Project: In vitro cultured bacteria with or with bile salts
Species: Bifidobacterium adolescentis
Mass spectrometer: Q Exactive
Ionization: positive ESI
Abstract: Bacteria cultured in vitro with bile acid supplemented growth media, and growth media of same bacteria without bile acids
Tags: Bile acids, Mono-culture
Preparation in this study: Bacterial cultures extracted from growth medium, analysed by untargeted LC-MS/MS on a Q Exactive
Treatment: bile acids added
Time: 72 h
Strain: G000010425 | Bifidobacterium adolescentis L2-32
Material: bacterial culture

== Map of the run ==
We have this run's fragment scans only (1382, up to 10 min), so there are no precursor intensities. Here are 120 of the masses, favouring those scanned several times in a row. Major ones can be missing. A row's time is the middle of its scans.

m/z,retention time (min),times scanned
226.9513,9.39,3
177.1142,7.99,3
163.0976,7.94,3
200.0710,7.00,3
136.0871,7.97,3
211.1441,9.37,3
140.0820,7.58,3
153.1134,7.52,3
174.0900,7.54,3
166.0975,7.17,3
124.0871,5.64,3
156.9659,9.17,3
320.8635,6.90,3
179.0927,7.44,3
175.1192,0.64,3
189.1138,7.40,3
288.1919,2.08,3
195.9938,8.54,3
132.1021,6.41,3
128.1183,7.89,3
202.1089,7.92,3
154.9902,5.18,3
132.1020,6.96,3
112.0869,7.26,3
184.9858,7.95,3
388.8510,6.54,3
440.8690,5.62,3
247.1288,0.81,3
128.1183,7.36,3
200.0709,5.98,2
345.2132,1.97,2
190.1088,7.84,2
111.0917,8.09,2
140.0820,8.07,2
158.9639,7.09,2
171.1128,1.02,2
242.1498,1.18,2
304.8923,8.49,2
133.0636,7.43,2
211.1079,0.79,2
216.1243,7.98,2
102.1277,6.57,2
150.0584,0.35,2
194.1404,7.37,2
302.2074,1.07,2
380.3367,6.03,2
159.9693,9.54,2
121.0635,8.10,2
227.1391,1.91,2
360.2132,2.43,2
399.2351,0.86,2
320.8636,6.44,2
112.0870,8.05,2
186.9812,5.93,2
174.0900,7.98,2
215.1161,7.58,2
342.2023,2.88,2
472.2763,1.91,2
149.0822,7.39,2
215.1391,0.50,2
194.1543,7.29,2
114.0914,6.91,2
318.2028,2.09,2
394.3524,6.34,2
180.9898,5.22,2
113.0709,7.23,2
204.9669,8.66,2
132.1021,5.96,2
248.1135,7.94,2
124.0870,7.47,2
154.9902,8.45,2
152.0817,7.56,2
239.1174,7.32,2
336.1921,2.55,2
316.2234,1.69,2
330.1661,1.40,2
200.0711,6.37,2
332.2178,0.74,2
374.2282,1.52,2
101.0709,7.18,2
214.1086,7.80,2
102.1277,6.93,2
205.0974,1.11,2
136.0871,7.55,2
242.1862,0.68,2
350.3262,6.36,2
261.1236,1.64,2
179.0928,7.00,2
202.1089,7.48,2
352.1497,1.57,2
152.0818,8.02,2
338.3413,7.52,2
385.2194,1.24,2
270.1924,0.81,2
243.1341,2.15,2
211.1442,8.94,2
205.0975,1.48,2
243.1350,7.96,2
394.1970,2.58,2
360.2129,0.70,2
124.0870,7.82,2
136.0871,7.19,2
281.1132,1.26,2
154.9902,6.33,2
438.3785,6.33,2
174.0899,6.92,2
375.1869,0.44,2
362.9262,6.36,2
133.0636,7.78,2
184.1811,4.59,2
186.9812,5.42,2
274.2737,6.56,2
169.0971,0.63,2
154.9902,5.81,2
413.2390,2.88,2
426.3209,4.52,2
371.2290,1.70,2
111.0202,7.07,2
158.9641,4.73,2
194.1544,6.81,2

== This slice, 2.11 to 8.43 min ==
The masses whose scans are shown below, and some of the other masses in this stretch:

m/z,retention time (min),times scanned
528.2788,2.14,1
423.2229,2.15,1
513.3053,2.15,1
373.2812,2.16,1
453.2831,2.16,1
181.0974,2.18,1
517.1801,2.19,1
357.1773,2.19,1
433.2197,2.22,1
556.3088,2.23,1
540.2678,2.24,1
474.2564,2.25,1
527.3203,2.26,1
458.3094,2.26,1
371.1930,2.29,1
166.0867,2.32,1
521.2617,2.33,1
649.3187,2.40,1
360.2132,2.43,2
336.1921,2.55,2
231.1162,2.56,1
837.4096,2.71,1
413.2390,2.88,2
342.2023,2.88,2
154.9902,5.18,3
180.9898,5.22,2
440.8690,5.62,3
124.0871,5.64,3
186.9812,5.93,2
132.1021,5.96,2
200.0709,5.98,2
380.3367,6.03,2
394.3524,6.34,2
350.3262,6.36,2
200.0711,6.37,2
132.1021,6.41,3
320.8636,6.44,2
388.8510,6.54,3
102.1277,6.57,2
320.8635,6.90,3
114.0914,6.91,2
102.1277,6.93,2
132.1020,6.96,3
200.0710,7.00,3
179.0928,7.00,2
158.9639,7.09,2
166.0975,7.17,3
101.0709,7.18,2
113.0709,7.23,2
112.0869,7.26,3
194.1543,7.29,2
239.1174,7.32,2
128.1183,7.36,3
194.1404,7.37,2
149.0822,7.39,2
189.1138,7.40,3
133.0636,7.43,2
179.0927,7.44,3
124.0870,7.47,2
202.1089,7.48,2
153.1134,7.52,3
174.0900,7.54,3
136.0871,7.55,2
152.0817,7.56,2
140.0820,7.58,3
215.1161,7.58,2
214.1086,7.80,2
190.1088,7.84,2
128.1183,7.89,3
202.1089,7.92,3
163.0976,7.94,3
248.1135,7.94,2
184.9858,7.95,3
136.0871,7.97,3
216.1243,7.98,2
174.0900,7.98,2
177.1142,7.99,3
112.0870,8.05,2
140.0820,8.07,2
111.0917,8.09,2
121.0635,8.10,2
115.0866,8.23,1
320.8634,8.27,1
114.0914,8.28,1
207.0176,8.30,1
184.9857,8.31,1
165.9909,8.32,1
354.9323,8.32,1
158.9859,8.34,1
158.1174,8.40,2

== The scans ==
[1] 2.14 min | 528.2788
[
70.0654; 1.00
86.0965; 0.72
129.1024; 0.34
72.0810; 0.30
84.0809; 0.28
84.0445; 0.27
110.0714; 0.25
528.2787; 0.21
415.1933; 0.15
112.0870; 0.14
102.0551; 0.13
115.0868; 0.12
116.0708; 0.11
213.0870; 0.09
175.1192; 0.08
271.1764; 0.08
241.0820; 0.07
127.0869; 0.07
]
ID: By mass alone: 129.1024 C6H13N2O+, 86.0965 C5H12N+, 84.0809 C5H10N+, 72.0810 C4H10N+, 70.0654 C4H8N+. Possible markers: 86.0965 (leucine or isoleucine immonium), 84.0809 (lysine or pipecolate immonium), 70.0654 (proline immonium). Formula: undetermined. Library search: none.

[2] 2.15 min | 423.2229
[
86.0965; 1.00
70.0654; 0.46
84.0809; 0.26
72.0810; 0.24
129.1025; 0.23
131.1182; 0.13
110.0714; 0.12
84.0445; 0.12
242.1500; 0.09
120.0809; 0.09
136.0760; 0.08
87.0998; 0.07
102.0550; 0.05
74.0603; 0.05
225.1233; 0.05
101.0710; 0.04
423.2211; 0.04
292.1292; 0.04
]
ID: Tentatively Ile-Gln-Tyr, CCC(C)C(N)C(=O)NC(CCC(N)=O)C(=O)NC(Cc1ccc(O)cc1)C(=O)O or a related isomer (C20H30N4O6, [M+H]+).
Chance of each structure for C20H30N4O6 [M+H]+:
22% Ile-Gln-Tyr, CCC(C)C(N)C(=O)NC(CCC(N)=O)C(=O)NC(Cc1ccc(O)cc1)C(=O)O
4% Leu-Gln-Tyr, CC(C)CC(N)C(=O)NC(CCC(N)=O)C(=O)NC(Cc1ccc(O)cc1)C(=O)O
74% other

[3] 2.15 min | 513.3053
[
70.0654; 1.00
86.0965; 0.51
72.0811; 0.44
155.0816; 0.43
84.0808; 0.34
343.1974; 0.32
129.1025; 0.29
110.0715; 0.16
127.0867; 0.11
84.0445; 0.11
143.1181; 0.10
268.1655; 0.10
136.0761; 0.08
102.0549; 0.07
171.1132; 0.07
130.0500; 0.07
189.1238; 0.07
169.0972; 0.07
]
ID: Ion C23H41N6O7+, likely [M+H]+ of C23H40N6O7; structure open. Class: Polypeptides. This scan alone may not settle the call.

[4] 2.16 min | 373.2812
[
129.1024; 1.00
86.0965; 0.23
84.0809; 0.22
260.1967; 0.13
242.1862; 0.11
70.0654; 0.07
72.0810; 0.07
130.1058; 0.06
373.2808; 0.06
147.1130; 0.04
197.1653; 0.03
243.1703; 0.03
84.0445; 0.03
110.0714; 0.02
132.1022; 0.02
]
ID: Tentatively Lys-Ile-Leu, CCC(C)C(NC(=O)C(N)CCCCN)C(=O)NC(CC(C)C)C(=O)O or a related isomer (C18H36N4O4, [M+H]+). Class: Polypeptides.

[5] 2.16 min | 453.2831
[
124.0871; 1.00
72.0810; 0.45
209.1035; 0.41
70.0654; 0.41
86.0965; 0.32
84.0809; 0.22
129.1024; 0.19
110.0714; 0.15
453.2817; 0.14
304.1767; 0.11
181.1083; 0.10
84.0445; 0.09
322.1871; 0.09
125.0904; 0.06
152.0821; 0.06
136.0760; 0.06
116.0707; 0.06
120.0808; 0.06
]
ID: Ion C21H37N6O5+, likely [M+H]+ of C21H36N6O5; structure open. Class: Polypeptides. This scan alone may not settle the call.

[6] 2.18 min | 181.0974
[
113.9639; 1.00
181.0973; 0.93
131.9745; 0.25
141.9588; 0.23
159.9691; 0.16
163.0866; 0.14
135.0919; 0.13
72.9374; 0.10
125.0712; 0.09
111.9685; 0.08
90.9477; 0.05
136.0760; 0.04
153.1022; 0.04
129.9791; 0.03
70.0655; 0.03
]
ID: Neutral losses: H2O to 163.0866, CH2O2 to 135.0919. Composition C9H13N2O2+; not identified further. Possibly formed in the source. Much of the strong signal is not assigned to this ion.

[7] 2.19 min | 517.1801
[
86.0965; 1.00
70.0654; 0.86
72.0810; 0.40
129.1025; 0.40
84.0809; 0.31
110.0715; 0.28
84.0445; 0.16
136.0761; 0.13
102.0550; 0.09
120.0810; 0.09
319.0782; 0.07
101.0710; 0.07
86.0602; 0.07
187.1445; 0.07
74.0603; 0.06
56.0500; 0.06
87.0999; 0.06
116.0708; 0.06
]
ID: By mass alone: 129.1025 C6H13N2O+, 86.0965 C5H12N+, 84.0809 C5H10N+, 72.0810 C4H10N+, 70.0654 C4H8N+. Possible markers: 86.0965 (leucine or isoleucine immonium), 84.0809 (lysine or pipecolate immonium), 70.0654 (proline immonium). Formula: undetermined. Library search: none.

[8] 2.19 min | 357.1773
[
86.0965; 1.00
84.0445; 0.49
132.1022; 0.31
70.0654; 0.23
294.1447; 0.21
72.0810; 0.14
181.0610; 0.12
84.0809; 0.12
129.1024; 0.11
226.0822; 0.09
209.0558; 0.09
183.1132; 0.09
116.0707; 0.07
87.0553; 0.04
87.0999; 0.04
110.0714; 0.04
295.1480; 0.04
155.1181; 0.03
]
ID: Ion C15H25N4O6+, likely [M+H]+ of C15H24N4O6; structure open.

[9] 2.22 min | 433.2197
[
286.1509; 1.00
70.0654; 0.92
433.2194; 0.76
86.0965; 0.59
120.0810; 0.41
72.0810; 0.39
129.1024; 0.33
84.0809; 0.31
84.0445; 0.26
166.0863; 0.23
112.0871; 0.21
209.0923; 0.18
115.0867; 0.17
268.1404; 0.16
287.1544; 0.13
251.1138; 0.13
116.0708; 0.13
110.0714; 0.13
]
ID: Ion C20H29N6O5+, likely [M+H]+ of C20H28N6O5; structure open.
Chance of each structure:
16% N=C(N)NCCCC(NC(=O)C1CCC(=O)N1)C(=O)NC(Cc1ccccc1)C(=O)O as [M+H]+ (in silico)
5% Glu-Arg-Phe, NC(N)=NCCCC(NC(=O)C(N)CCC(=O)O)C(=O)NC(Cc1ccccc1)C(=O)O as [M+H-H2O]+
79% other

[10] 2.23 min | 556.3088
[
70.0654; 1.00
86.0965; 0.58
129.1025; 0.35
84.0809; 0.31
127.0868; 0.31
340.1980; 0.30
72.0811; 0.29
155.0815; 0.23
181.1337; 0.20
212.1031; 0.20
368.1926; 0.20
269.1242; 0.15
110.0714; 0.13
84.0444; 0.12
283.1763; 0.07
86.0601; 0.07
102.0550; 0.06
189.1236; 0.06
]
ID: By mass alone: 129.1025 C6H13N2O+, 127.0868 C6H11N2O+, 86.0965 C5H12N+, 84.0809 C5H10N+, 70.0654 C4H8N+. Possible markers: 86.0965 (leucine or isoleucine immonium), 84.0809 (lysine or pipecolate immonium), 70.0654 (proline immonium). Formula: undetermined. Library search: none.

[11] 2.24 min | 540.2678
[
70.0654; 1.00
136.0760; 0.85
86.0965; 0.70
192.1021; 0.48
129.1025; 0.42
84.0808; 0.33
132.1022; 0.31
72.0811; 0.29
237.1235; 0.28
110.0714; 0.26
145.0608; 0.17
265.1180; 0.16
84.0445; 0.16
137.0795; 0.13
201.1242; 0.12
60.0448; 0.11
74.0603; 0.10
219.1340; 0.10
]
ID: Tentative composition C24H38N5O9+.

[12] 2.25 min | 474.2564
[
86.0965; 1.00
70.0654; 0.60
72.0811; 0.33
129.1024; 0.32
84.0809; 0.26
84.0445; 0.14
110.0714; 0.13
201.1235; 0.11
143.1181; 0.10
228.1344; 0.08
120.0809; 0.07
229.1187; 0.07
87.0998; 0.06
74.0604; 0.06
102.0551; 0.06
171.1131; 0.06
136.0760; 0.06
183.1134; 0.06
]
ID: Ion C20H36N5O8+, likely [M+H]+ of C20H35N5O8; structure open.

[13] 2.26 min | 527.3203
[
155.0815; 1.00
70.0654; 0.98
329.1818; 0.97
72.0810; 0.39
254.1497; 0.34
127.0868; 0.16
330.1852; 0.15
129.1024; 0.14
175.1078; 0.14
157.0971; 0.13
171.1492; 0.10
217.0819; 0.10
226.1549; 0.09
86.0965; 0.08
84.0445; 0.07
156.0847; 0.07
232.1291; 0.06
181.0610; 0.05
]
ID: Ion C24H43N6O7+, likely [M+H]+ of C24H42N6O7; structure open.

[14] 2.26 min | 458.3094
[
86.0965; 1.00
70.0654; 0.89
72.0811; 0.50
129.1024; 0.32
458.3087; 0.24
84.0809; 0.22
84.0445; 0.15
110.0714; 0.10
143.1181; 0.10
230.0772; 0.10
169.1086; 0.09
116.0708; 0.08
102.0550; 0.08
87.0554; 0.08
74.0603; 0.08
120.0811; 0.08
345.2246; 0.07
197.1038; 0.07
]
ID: Tentative composition C20H40N7O5+.

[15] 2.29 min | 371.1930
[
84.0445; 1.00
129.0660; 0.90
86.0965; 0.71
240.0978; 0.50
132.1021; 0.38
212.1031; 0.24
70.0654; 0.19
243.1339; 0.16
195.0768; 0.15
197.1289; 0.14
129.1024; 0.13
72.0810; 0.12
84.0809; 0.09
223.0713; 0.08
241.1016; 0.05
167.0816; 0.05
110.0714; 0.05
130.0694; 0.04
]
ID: Ion C16H27N4O6+, likely [M+H]+ of C16H26N4O6; structure open.
Chance of each structure for C16H26N4O6 [M+H]+:
9% CC(C)CC(NC(=O)C(CCC(N)=O)NC(=O)C1CCC(=O)N1)C(=O)O (in silico)
3% CCC(C)C(NC(=O)C(CCC(N)=O)NC(=O)C1CCC(=O)N1)C(=O)O (in silico)
88% other

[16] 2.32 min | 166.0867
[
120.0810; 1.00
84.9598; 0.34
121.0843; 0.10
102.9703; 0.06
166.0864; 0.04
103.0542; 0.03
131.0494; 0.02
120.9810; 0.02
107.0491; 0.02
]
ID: Neutral losses: CH2O2 to 120.0810. [M+H]+ of C9H11NO2; best candidate, uncertain: Phenylalanine, NC(Cc1ccccc1)C(=O)O.
Chance of each structure for C9H11NO2 [M+H]+:
50% Phenylalanine, NC(Cc1ccccc1)C(=O)O
50% other

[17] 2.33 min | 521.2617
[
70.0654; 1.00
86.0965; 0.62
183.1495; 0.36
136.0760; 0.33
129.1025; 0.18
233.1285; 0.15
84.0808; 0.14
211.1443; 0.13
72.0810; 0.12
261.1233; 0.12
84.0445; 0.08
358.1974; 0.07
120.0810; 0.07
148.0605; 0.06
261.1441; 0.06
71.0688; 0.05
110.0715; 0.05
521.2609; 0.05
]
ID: Ion C25H37N4O8+, likely [M+H]+ of C25H36N4O8; structure open. Class: Polypeptides.
Chance of each structure for C25H36N4O8 [M+H]+:
15% CCC(C)C(NC(=O)C1CCCN1C(=O)C(N)Cc1ccc(O)cc1)C(=O)NC(CCC(=O)O)C(=O)O (in silico)
5% CC(C)CC(NC(=O)C1CCCN1C(=O)C(N)Cc1ccc(O)cc1)C(=O)NC(CCC(=O)O)C(=O)O (in silico)
80% other

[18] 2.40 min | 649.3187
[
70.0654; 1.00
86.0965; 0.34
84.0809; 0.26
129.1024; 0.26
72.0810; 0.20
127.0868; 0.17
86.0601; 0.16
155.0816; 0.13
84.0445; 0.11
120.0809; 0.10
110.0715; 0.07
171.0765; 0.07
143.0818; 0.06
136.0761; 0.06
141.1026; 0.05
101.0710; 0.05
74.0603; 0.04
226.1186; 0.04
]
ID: Ion C28H46N6NaO10+, likely [2M+Na]+ of C14H23N3O5; structure open. Another ion of the same compound would help confirm this.

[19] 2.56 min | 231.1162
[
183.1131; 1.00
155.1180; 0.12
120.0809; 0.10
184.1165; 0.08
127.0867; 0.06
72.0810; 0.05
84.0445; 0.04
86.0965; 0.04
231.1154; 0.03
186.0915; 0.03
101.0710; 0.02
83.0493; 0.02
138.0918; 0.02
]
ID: Composition C10H19N2O2S+; not identified further. Class: Carboximidic acids and derivatives.

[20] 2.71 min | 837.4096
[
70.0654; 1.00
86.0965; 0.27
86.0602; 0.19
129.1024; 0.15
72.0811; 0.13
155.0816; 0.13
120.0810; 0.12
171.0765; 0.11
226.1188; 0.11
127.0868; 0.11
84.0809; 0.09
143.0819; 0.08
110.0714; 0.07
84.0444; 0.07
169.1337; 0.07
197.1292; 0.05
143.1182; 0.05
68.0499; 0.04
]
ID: By mass alone: 120.0810 C8H10N+, 86.0965 C5H12N+, 86.0602 C4H8NO+, 72.0811 C4H10N+, 70.0654 C4H8N+. Possible markers: 86.0965 (leucine or isoleucine immonium), 70.0654 (proline immonium). Formula: undetermined. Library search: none.

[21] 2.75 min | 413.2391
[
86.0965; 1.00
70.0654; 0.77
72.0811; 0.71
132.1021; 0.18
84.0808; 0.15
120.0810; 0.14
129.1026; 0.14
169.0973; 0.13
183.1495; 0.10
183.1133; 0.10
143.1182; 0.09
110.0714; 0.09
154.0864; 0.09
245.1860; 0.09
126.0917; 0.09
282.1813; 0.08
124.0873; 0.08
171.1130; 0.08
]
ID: Assigned ions: 86.0965 C5H12N+, 70.0654 C4H8N+. Ion C19H33N4O6+, likely [M+H]+ of C19H32N4O6; structure open.

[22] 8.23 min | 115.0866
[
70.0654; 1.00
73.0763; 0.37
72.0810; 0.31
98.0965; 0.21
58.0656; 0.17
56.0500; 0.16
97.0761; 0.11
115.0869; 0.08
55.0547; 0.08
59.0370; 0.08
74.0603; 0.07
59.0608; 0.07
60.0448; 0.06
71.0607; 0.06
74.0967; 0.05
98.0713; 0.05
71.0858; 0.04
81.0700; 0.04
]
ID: Neutral losses: H2O to 97.0761, C2H2O to 73.0763, HNCO to 72.0810, CH3NO to 70.0654. Assigned product ions: 73.0763 C3H9N2+, 72.0810 C4H10N+, 70.0654 C4H8N+. Ion C5H11N2O+, likely [M+H]+ of C5H10N2O; structure open.

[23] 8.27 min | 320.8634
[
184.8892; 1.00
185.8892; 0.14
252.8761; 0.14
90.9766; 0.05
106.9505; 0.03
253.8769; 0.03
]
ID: Likely inorganic or metal-containing ion.

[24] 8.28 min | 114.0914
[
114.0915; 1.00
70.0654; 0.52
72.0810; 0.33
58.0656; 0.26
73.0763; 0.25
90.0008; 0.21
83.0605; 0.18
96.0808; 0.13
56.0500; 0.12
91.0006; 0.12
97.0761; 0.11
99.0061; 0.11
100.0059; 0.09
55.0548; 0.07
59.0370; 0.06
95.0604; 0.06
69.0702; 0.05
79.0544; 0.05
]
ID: Neutral losses: H2O to 96.0808, C2H2O to 72.0810. Ion C6H12NO+, likely [M+H]+ of C6H11NO; structure open.

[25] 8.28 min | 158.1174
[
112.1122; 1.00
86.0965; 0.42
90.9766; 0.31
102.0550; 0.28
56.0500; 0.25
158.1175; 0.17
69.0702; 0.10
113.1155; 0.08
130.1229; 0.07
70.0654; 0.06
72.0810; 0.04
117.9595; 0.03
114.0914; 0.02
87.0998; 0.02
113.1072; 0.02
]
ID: Neutral losses: CH2O2 to 112.1122, C4H8 to 102.0550. Ion C8H16NO2+, likely [M+H]+ of C8H15NO2; structure open. Class: Carboxylic acids and derivatives.
Chance of each structure for C8H15NO2 [M+H]+:
7% 2-(ethenylamino)-4-methylpentanoic acid, C=CNC(CC(C)C)C(=O)O
7% 2-methyl-4-(2-methylpropyl)-1,3-oxazolidin-5-one, CC(C)CC1NC(C)OC1=O
86% other

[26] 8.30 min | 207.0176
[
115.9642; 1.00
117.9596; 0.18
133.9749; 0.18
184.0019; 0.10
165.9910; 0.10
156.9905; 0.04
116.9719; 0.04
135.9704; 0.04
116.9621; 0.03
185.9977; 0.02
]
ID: Likely inorganic or metal-containing ion.

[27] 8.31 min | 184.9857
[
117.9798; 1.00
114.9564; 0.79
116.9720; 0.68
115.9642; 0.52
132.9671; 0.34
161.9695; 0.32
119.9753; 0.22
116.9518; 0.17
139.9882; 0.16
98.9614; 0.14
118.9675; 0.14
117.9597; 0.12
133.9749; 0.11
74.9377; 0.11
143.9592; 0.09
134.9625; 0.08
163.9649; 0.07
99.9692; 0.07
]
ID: Likely inorganic or metal-containing ion.

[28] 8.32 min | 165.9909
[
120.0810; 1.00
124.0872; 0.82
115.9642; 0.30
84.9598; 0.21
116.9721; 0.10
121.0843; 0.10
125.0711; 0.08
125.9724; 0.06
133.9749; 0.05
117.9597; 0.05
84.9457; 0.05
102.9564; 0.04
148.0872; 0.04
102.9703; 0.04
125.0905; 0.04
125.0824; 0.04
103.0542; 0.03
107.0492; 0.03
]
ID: Likely inorganic or metal-containing ion. This scan alone may not settle the call.

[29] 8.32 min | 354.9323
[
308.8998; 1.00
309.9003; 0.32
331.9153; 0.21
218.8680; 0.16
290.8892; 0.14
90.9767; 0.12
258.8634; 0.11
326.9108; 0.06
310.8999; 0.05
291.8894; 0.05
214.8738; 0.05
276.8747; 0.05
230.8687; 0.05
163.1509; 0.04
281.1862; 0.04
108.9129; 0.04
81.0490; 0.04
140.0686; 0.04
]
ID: Likely inorganic or metal-containing ion.

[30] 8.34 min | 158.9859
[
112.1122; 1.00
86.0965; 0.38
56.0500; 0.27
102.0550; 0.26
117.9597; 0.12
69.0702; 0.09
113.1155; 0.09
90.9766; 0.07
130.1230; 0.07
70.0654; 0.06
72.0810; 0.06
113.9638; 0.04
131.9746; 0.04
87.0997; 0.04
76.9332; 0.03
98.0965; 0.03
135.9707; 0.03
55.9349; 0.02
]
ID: Likely inorganic or metal-containing ion. This scan alone may not settle the call.

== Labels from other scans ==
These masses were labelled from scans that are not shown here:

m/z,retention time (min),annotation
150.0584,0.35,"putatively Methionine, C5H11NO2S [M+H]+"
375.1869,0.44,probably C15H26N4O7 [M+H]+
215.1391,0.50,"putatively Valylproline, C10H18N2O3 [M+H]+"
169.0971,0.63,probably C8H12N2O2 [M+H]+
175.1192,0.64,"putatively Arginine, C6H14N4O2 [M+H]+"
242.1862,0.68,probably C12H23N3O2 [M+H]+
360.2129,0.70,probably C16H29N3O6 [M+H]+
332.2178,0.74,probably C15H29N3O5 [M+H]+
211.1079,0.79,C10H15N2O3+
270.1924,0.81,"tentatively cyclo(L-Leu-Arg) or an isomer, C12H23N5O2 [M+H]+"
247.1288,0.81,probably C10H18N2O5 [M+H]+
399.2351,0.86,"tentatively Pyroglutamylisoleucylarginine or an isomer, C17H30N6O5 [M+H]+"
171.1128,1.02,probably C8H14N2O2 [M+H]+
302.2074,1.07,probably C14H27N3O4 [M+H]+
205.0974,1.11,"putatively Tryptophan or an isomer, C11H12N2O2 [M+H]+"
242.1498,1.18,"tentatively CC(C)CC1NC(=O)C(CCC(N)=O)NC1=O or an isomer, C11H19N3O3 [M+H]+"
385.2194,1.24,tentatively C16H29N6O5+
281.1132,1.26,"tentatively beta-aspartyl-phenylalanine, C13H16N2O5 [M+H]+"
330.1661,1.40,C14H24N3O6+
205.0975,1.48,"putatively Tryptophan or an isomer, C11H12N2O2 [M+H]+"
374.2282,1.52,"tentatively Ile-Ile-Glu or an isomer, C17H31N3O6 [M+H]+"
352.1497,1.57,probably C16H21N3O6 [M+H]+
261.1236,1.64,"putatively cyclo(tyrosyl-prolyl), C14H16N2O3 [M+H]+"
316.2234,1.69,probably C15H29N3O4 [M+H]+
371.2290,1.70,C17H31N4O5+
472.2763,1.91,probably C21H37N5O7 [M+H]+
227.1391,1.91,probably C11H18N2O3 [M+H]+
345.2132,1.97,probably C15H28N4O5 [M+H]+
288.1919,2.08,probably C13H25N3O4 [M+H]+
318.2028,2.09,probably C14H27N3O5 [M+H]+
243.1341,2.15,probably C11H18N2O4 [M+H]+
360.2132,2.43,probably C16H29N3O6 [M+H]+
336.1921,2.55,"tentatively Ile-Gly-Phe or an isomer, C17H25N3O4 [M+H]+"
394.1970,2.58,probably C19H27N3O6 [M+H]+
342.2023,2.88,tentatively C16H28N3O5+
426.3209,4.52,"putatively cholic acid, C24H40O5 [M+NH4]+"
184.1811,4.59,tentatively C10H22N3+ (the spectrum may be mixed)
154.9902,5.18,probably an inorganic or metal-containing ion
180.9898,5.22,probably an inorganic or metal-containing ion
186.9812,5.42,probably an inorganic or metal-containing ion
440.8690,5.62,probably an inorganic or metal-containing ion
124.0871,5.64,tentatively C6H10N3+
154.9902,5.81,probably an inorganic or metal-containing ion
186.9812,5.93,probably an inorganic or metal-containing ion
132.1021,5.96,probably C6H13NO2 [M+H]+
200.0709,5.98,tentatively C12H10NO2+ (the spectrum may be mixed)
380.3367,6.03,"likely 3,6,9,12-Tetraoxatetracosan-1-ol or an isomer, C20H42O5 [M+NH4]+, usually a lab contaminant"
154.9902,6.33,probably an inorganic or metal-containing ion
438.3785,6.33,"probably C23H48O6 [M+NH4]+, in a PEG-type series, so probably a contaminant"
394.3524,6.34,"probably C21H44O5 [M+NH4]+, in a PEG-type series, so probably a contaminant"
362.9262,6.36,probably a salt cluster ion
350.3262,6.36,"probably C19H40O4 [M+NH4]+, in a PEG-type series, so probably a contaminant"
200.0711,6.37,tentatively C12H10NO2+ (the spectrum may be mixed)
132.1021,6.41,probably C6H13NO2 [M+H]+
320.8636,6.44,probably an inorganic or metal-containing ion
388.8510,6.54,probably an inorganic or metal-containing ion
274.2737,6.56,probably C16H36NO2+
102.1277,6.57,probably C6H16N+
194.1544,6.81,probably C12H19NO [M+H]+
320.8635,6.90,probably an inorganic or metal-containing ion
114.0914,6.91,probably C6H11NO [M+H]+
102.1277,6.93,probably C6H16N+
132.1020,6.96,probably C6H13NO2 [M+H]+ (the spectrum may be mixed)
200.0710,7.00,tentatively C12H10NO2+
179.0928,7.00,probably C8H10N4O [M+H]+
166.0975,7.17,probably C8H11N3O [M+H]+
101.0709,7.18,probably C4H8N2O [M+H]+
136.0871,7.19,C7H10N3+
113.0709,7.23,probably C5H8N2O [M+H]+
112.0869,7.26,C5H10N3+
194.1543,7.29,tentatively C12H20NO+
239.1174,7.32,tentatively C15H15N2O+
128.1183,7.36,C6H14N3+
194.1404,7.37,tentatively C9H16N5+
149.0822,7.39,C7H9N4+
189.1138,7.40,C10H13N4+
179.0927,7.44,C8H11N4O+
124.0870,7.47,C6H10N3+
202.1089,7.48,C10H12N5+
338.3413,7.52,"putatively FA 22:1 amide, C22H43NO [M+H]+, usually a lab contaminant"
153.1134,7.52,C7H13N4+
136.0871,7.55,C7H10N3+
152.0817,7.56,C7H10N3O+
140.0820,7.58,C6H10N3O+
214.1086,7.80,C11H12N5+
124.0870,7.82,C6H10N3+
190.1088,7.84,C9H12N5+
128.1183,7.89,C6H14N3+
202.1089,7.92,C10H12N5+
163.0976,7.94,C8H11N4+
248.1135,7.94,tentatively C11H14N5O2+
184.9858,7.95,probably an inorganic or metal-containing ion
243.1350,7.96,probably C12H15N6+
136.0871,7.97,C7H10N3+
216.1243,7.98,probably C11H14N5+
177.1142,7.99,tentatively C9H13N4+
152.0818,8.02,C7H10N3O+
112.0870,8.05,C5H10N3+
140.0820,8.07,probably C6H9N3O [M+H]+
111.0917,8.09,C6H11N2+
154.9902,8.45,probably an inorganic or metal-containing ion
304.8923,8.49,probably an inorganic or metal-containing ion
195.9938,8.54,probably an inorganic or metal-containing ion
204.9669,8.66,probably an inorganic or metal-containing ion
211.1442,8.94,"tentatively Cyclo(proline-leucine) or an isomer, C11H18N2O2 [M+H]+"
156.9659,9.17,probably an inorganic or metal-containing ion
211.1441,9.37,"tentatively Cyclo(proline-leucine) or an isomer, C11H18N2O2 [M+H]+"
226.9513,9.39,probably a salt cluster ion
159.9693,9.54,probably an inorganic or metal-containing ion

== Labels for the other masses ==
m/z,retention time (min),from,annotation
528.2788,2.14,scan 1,unassigned
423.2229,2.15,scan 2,"tentatively Ile-Gln-Tyr or an isomer, C20H30N4O6 [M+H]+"
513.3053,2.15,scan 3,probably C23H40N6O7 [M+H]+
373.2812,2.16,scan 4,"tentatively Lys-Ile-Leu or an isomer, C18H36N4O4 [M+H]+"
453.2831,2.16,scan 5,probably C21H36N6O5 [M+H]+
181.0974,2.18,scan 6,probably C9H13N2O2+ (the spectrum may be mixed)
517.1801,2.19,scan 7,unassigned
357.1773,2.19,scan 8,probably C15H24N4O6 [M+H]+
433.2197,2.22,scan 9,probably C20H28N6O5 [M+H]+
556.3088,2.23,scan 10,unassigned
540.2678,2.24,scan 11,tentatively C24H38N5O9+
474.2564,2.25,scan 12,probably C20H35N5O8 [M+H]+
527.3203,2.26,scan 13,probably C24H42N6O7 [M+H]+
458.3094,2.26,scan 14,tentatively C20H40N7O5+
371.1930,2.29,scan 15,probably C16H26N4O6 [M+H]+
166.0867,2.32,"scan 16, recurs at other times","tentatively Phenylalanine, C9H11NO2 [M+H]+ (perhaps background, or a peak's tail)"
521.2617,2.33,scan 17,probably C25H36N4O8 [M+H]+
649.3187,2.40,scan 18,probably C14H23N3O5 [2M+Na]+
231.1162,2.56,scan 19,C10H19N2O2S+
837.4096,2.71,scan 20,unassigned
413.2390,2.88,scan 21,probably C19H32N4O6 [M+H]+
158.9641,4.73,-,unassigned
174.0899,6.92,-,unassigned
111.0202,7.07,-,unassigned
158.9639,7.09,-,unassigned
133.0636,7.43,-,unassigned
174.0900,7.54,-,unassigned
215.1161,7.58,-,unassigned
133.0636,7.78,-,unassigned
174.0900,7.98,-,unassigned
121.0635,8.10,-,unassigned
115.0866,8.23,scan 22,probably C5H10N2O [M+H]+
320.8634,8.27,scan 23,probably an inorganic or metal-containing ion
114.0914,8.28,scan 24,probably C6H11NO [M+H]+
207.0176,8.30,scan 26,probably an inorganic or metal-containing ion
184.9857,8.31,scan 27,probably an inorganic or metal-containing ion
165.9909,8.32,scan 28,probably an inorganic or metal-containing ion
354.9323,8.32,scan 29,probably an inorganic or metal-containing ion
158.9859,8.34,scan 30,probably an inorganic or metal-containing ion
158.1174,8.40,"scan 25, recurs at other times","probably C8H15NO2 [M+H]+ (perhaps background, or a peak's tail)"